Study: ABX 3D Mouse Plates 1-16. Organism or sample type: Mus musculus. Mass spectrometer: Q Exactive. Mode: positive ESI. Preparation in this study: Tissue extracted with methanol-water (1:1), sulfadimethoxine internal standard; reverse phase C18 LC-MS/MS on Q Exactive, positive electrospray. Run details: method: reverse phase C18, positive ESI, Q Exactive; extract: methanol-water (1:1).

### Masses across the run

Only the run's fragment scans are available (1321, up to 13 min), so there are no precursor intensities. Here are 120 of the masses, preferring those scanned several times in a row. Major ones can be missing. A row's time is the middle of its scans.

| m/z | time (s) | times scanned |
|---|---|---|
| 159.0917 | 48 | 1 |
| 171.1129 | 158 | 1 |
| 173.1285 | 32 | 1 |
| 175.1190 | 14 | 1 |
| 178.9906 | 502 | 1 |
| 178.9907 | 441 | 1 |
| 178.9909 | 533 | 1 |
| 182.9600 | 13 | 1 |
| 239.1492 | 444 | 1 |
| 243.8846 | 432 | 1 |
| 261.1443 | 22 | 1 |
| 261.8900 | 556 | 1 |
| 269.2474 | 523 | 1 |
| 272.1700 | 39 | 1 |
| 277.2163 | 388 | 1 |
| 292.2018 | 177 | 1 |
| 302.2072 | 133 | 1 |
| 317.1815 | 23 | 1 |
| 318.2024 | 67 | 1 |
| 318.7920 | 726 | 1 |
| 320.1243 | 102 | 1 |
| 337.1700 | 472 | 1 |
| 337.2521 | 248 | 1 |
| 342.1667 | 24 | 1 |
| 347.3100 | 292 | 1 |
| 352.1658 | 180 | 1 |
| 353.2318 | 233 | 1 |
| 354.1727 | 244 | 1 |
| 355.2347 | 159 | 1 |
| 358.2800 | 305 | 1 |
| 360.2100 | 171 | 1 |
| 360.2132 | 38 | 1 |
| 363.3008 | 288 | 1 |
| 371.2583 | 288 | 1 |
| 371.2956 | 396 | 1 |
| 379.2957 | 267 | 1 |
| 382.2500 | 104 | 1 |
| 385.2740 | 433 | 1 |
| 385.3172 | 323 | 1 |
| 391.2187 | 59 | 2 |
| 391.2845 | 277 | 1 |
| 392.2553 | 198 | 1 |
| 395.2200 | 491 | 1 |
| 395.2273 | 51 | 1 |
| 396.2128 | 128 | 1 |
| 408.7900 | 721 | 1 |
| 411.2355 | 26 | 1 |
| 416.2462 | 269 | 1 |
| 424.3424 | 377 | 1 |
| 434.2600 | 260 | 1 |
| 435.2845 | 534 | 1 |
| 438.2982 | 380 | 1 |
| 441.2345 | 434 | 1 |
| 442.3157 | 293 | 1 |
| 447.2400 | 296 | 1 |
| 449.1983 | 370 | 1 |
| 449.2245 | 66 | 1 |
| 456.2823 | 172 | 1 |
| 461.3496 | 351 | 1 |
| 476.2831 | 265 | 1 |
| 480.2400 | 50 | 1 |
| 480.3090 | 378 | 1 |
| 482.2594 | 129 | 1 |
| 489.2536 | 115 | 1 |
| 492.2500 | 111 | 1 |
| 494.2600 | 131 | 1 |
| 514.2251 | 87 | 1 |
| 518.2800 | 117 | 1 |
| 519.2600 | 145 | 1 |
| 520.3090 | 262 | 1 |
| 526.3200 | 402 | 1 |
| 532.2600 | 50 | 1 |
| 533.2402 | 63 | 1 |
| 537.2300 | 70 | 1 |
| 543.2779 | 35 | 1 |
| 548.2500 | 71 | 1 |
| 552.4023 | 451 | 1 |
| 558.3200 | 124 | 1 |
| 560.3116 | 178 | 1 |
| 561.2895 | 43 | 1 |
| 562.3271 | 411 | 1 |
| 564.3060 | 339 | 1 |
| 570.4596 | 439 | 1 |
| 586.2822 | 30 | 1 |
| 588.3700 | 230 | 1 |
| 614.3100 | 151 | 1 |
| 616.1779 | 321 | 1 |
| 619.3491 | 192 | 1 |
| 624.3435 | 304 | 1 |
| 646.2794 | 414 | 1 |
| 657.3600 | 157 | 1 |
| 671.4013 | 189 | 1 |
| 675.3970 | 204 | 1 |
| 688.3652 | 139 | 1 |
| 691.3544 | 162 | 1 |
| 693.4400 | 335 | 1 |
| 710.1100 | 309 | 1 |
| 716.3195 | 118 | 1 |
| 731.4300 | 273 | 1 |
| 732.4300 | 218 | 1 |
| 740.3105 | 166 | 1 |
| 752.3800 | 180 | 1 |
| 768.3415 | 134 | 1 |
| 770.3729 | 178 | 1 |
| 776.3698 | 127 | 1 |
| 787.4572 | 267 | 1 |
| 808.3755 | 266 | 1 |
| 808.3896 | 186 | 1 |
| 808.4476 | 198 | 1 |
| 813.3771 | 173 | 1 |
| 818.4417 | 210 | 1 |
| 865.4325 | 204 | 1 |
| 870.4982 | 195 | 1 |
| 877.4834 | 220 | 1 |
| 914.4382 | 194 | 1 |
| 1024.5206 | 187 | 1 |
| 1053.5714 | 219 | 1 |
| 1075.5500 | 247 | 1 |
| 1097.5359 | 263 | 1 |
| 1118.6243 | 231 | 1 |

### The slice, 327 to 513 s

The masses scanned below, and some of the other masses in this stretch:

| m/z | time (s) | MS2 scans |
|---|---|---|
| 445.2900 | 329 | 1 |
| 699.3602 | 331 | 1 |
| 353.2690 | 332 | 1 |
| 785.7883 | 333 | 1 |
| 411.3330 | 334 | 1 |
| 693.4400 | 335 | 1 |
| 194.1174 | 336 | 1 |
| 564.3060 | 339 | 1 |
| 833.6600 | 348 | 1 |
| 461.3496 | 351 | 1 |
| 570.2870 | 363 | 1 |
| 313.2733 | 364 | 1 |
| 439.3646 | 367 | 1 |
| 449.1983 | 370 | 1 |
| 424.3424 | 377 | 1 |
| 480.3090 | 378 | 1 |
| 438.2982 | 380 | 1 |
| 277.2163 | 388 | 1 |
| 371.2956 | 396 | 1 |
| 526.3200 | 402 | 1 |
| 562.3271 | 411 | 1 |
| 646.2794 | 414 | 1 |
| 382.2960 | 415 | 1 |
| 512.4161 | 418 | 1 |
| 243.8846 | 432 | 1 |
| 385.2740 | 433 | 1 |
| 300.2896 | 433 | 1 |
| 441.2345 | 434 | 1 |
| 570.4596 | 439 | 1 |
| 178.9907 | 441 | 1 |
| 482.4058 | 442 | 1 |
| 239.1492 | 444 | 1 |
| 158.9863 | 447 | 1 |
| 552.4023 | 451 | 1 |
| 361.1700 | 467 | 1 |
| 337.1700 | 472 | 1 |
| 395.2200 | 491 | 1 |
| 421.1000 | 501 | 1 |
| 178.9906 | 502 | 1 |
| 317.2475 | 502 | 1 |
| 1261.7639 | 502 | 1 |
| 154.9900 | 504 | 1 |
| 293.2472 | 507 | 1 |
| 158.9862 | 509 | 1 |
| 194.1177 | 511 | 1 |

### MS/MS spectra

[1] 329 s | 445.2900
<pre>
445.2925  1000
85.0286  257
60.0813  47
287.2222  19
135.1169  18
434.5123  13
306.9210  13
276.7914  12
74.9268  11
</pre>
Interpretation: Fragments with one fitting formula: 135.1169 C10H15+, 85.0286 C4H5O2+, 60.0813 C3H10N+. Possible markers: 85.0286 (the acylcarnitine marker). Tentative formulas, best first: C22H41N2O7+, score 0.15.

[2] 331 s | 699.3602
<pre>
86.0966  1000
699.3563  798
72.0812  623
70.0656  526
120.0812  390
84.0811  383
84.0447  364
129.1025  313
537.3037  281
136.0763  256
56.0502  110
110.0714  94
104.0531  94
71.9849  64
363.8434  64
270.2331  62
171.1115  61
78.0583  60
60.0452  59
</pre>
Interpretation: Fragments with one fitting formula: 136.0763 C8H10NO+, 120.0812 C8H10N+, 110.0714 C5H8N3+, 86.0966 C5H12N+, 84.0811 C5H10N+, 84.0447 C4H6NO+, 72.0812 C4H10N+, 70.0656 C4H8N+, 60.0452 C2H6NO+, 56.0502 C3H6N+. Possible markers: 136.0763 (tyrosine immonium), 120.0812 (phenylalanine immonium), 86.0966 (leucine or isoleucine immonium).

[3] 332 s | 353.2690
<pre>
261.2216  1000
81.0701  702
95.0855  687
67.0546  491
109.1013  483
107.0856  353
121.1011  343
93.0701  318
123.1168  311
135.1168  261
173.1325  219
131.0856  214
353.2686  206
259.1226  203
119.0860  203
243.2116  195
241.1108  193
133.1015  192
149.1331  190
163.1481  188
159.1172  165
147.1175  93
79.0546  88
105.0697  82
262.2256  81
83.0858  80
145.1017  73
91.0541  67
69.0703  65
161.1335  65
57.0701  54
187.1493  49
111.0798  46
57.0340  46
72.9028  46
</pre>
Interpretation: Tentatively the lipid MG 18:3 (C21H36O4, [M+H]+).
Annotated peaks: 353.2686 precursor; 261.2216 C18H29O+ (C3H8O3 lost); 243.2116 C18H27+; 187.1493 C14H19+; 173.1325 C13H17+; 163.1481 C12H19+; 161.1335 C12H17+; 159.1172 C12H15+; 149.1331 C11H17+; 147.1175 C11H15+; 145.1017 C11H13+; 135.1168 C10H15+; 133.1015 C10H13+; 131.0856 C10H11+; 123.1168 C9H15+; 121.1011 C9H13+; 119.0860 C9H11+; 111.0798 C7H11O+; 109.1013 C8H13+; 107.0856 C8H11+; 105.0697 C8H9+; 95.0855 C7H11+; 93.0701 C7H9+; 91.0541 C7H7+; 83.0858 C6H11+; 81.0701 C6H9+; 79.0546 C6H7+; 69.0703 C5H9+; 67.0546 C5H7+; 57.0701 C4H9+; 57.0340 C3H5O+

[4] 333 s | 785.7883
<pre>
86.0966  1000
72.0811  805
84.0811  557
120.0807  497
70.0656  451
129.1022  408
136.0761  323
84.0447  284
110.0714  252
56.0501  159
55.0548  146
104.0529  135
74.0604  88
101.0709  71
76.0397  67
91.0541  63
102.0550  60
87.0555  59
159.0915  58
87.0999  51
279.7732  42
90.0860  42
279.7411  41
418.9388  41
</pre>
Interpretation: Fragments with one fitting formula: 159.0915 C10H11N2+, 136.0761 C8H10NO+, 120.0807 C8H10N+, 110.0714 C5H8N3+, 102.0550 C4H8NO2+, 101.0709 C4H9N2O+, 91.0541 C7H7+, 87.0555 C3H7N2O+, 86.0966 C5H12N+, 84.0811 C5H10N+, 84.0447 C4H6NO+, 76.0397 C2H6NO2+, 74.0604 C3H8NO+, 72.0811 C4H10N+, 70.0656 C4H8N+, 56.0501 C3H6N+, 55.0548 C4H7+. Possible markers: 136.0761 (tyrosine immonium), 120.0807 (phenylalanine immonium), 110.0714 (histidine immonium).

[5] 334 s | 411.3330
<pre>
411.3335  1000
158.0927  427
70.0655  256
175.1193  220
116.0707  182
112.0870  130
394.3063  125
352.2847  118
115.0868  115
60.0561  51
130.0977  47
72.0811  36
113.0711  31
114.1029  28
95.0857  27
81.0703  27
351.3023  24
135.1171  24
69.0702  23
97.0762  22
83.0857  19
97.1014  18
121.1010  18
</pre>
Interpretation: Tentatively the lipid FA 16:1 amide of arginine (C22H42N4O3, [M+H]+).
Annotated peaks: 411.3335 precursor; 394.3063 C22H40N3O3+ (NH3 lost); 352.2847 C21H38NO3+ (CH5N3 lost); 351.3023 C21H39N2O2+ (CH4N2O lost); 175.1193 C6H15N4O2+; 158.0927 C6H12N3O2+; 135.1171 C10H15+; 130.0977 C5H12N3O+; 121.1010 C9H13+; 116.0707 C5H10NO2+; 115.0868 C5H11N2O+; 114.1029 C5H12N3+; 113.0711 C5H9N2O+; 112.0870 C5H10N3+; 97.1014 C7H13+; 97.0762 C5H9N2+; 95.0857 C7H11+; 83.0857 C6H11+; 81.0703 C6H9+; 72.0811 C4H10N+; 70.0655 C4H8N+; 69.0702 C5H9+

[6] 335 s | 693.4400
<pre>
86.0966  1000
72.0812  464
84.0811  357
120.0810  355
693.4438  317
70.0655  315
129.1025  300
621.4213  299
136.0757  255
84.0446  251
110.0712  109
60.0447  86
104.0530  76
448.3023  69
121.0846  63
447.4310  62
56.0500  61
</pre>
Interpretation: Fragments with one fitting formula: 136.0757 C8H10NO+, 120.0810 C8H10N+, 110.0712 C5H8N3+, 86.0966 C5H12N+, 84.0811 C5H10N+, 84.0446 C4H6NO+, 72.0812 C4H10N+, 70.0655 C4H8N+, 60.0447 C2H6NO+, 56.0500 C3H6N+. Possible markers: 136.0757 (tyrosine immonium), 120.0810 (phenylalanine immonium), 86.0966 (leucine or isoleucine immonium).

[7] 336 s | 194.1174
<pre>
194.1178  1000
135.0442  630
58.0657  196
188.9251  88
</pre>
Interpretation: Tentatively (4-carboxyphenyl)methyl-trimethylazanium, C[N+](C)(C)Cc1ccc(C(=O)O)cc1 (C11H16NO2, [M]+).
Annotated peaks: 194.1178 precursor; 135.0442 C8H7O2+ (C3H9N lost); 58.0657 C3H8N+
Candidates for C11H16NO2 [M]+, with the chance of each: (4-carboxyphenyl)methyl-trimethylazanium, C[N+](C)(C)Cc1ccc(C(=O)O)cc1 (57%); (3-carboxyphenyl)methyl-trimethylazanium, C[N+](C)(C)Cc1cccc(C(=O)O)c1 (6%); something else (37%)

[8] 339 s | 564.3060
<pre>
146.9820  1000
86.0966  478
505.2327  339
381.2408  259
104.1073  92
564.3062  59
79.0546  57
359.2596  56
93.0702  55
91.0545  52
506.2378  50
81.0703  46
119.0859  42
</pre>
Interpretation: Likely the lipid LPC 20:5 (C28H48NO7P, [M+Na]+).
Annotated peaks: 564.3062 precursor; 505.2327 C25H39NaO7P+ (C3H9N lost); 359.2596 C23H35O3+; 146.9820 C2H5NaO4P+; 119.0859 C9H11+; 104.1073 C5H14NO+; 93.0702 C7H9+; 91.0545 C7H7+; 86.0966 C5H12N+; 81.0703 C6H9+; 79.0546 C6H7+

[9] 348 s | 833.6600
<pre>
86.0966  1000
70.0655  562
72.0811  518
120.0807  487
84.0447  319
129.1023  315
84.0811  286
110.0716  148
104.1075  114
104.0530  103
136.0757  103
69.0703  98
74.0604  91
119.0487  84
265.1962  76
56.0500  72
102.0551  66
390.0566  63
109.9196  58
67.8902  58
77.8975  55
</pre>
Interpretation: Fragments with one fitting formula: 136.0757 C8H10NO+, 120.0807 C8H10N+, 110.0716 C5H8N3+, 104.1075 C5H14NO+, 102.0551 C4H8NO2+, 86.0966 C5H12N+, 84.0811 C5H10N+, 84.0447 C4H6NO+, 74.0604 C3H8NO+, 72.0811 C4H10N+, 70.0655 C4H8N+, 69.0703 C5H9+, 56.0500 C3H6N+. Possible markers: 120.0807 (phenylalanine immonium), 86.0966 (leucine or isoleucine immonium), 84.0811 (lysine or pipecolate immonium).

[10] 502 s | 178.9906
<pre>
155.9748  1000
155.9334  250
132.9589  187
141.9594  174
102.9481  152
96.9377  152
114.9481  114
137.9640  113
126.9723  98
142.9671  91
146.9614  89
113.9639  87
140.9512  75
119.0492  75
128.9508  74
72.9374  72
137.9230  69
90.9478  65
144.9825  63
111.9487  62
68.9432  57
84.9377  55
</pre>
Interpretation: Likely inorganic or metal-containing ion.

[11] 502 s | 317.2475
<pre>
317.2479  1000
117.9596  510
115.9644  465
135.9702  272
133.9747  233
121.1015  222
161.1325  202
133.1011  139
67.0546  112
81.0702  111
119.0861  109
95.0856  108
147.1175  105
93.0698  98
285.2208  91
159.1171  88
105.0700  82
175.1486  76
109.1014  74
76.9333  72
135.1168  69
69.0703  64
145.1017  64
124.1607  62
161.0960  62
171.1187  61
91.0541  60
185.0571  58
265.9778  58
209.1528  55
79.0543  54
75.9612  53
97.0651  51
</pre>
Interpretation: Ion formula C21H33O2+; adduct and structure open.
Annotated peaks: 317.2479 precursor; 285.2208 C20H29O+ (CH4O lost); 175.1486 C13H19+; 161.1325 C12H17+; 161.0960 C11H13O+; 159.1171 C12H15+; 147.1175 C11H15+; 145.1017 C11H13+; 135.1168 C10H15+; 133.1011 C10H13+; 121.1015 C9H13+; 119.0861 C9H11+; 109.1014 C8H13+; 105.0700 C8H9+; 97.0651 C6H9O+; 95.0856 C7H11+; 93.0698 C7H9+; 91.0541 C7H7+; 81.0702 C6H9+; 79.0543 C6H7+; 69.0703 C5H9+; 67.0546 C5H7+

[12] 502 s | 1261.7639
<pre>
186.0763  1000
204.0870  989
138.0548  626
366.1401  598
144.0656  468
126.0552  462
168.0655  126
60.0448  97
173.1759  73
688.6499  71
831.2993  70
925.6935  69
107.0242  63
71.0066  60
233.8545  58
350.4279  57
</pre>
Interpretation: Fragments with one fitting formula: 173.1759 C8H21N4+, 144.0656 C6H10NO3+, 126.0552 C6H8NO2+, 60.0448 C2H6NO+.

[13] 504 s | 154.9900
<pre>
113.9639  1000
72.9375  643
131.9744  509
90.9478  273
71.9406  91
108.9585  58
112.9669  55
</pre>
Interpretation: Likely inorganic or metal-containing ion.

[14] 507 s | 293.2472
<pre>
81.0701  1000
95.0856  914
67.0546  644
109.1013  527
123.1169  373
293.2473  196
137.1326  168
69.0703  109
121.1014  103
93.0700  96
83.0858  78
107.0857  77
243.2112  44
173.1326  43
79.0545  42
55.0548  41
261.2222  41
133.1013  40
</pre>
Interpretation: Tentatively the lipid FA 18:3 methyl ester (C19H32O2, [M+H]+).
Annotated peaks: 293.2473 precursor; 261.2222 C18H29O+ (CH4O lost); 243.2112 C18H27+; 137.1326 C10H17+; 133.1013 C10H13+; 123.1169 C9H15+; 121.1014 C9H13+; 109.1013 C8H13+; 107.0857 C8H11+; 95.0856 C7H11+; 93.0700 C7H9+; 83.0858 C6H11+; 81.0701 C6H9+; 79.0545 C6H7+; 69.0703 C5H9+; 67.0546 C5H7+; 55.0548 C4H7+

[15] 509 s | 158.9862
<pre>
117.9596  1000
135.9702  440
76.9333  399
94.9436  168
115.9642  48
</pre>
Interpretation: Likely inorganic or metal-containing ion.

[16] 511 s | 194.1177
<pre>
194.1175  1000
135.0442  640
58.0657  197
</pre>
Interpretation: Tentatively (4-carboxyphenyl)methyl-trimethylazanium, C[N+](C)(C)Cc1ccc(C(=O)O)cc1 (C11H16NO2, [M]+).
Annotated peaks: 194.1175 precursor; 135.0442 C8H7O2+ (C3H9N lost); 58.0657 C3H8N+
Candidates for C11H16NO2 [M]+, with the chance of each: (4-carboxyphenyl)methyl-trimethylazanium, C[N+](C)(C)Cc1ccc(C(=O)O)cc1 (58%); (3-carboxyphenyl)methyl-trimethylazanium, C[N+](C)(C)Cc1cccc(C(=O)O)c1 (6%); something else (36%)

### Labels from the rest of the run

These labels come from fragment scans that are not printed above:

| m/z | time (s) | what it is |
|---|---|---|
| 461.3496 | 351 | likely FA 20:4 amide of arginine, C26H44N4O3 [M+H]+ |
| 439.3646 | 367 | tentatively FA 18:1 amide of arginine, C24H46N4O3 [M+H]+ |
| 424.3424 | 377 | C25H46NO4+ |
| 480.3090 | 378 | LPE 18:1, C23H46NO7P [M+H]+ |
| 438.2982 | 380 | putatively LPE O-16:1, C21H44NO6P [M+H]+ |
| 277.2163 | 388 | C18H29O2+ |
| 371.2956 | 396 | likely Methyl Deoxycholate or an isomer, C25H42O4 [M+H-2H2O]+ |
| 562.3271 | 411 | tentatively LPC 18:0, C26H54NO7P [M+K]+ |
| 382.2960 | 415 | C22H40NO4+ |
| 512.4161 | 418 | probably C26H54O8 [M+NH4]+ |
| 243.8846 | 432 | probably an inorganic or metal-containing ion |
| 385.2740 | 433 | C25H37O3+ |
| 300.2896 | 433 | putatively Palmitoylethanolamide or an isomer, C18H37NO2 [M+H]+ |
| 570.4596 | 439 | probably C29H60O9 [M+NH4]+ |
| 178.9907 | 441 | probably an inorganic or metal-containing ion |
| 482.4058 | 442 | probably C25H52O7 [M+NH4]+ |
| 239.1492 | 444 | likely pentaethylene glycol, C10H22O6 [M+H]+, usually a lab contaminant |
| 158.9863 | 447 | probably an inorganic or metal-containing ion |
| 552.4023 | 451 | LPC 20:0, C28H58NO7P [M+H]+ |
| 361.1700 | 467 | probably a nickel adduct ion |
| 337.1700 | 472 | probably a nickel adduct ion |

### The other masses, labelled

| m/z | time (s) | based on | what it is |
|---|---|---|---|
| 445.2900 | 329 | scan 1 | unlabelled |
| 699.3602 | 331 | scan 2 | unlabelled |
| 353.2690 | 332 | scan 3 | tentatively MG 18:3, C21H36O4 [M+H]+ |
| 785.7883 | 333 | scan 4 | unlabelled |
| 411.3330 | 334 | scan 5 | tentatively FA 16:1 amide of arginine, C22H42N4O3 [M+H]+ |
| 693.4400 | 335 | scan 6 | unlabelled |
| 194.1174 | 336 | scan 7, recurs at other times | tentatively (4-carboxyphenyl)methyl-trimethylazanium, C11H16NO2 [M]+, usually a lab contaminant (perhaps background, or a peak's tail) |
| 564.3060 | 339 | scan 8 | likely LPC 20:5, C28H48NO7P [M+Na]+ |
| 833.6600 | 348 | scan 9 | unlabelled |
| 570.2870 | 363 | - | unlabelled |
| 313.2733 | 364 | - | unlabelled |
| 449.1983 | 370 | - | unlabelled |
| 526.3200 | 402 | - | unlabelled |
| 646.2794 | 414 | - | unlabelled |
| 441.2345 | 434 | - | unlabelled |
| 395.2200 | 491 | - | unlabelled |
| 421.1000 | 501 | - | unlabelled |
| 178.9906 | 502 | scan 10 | probably an inorganic or metal-containing ion |
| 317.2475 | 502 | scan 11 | C21H33O2+ |
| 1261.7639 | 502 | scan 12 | unlabelled |
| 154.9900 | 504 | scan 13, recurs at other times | probably an inorganic or metal-containing ion (perhaps background, or a peak's tail) |
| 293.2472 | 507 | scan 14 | tentatively FA 18:3 methyl ester, C19H32O2 [M+H]+ |
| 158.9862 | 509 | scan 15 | probably an inorganic or metal-containing ion |
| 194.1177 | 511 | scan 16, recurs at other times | tentatively (4-carboxyphenyl)methyl-trimethylazanium, C11H16NO2 [M]+, usually a lab contaminant (perhaps background, or a peak's tail) |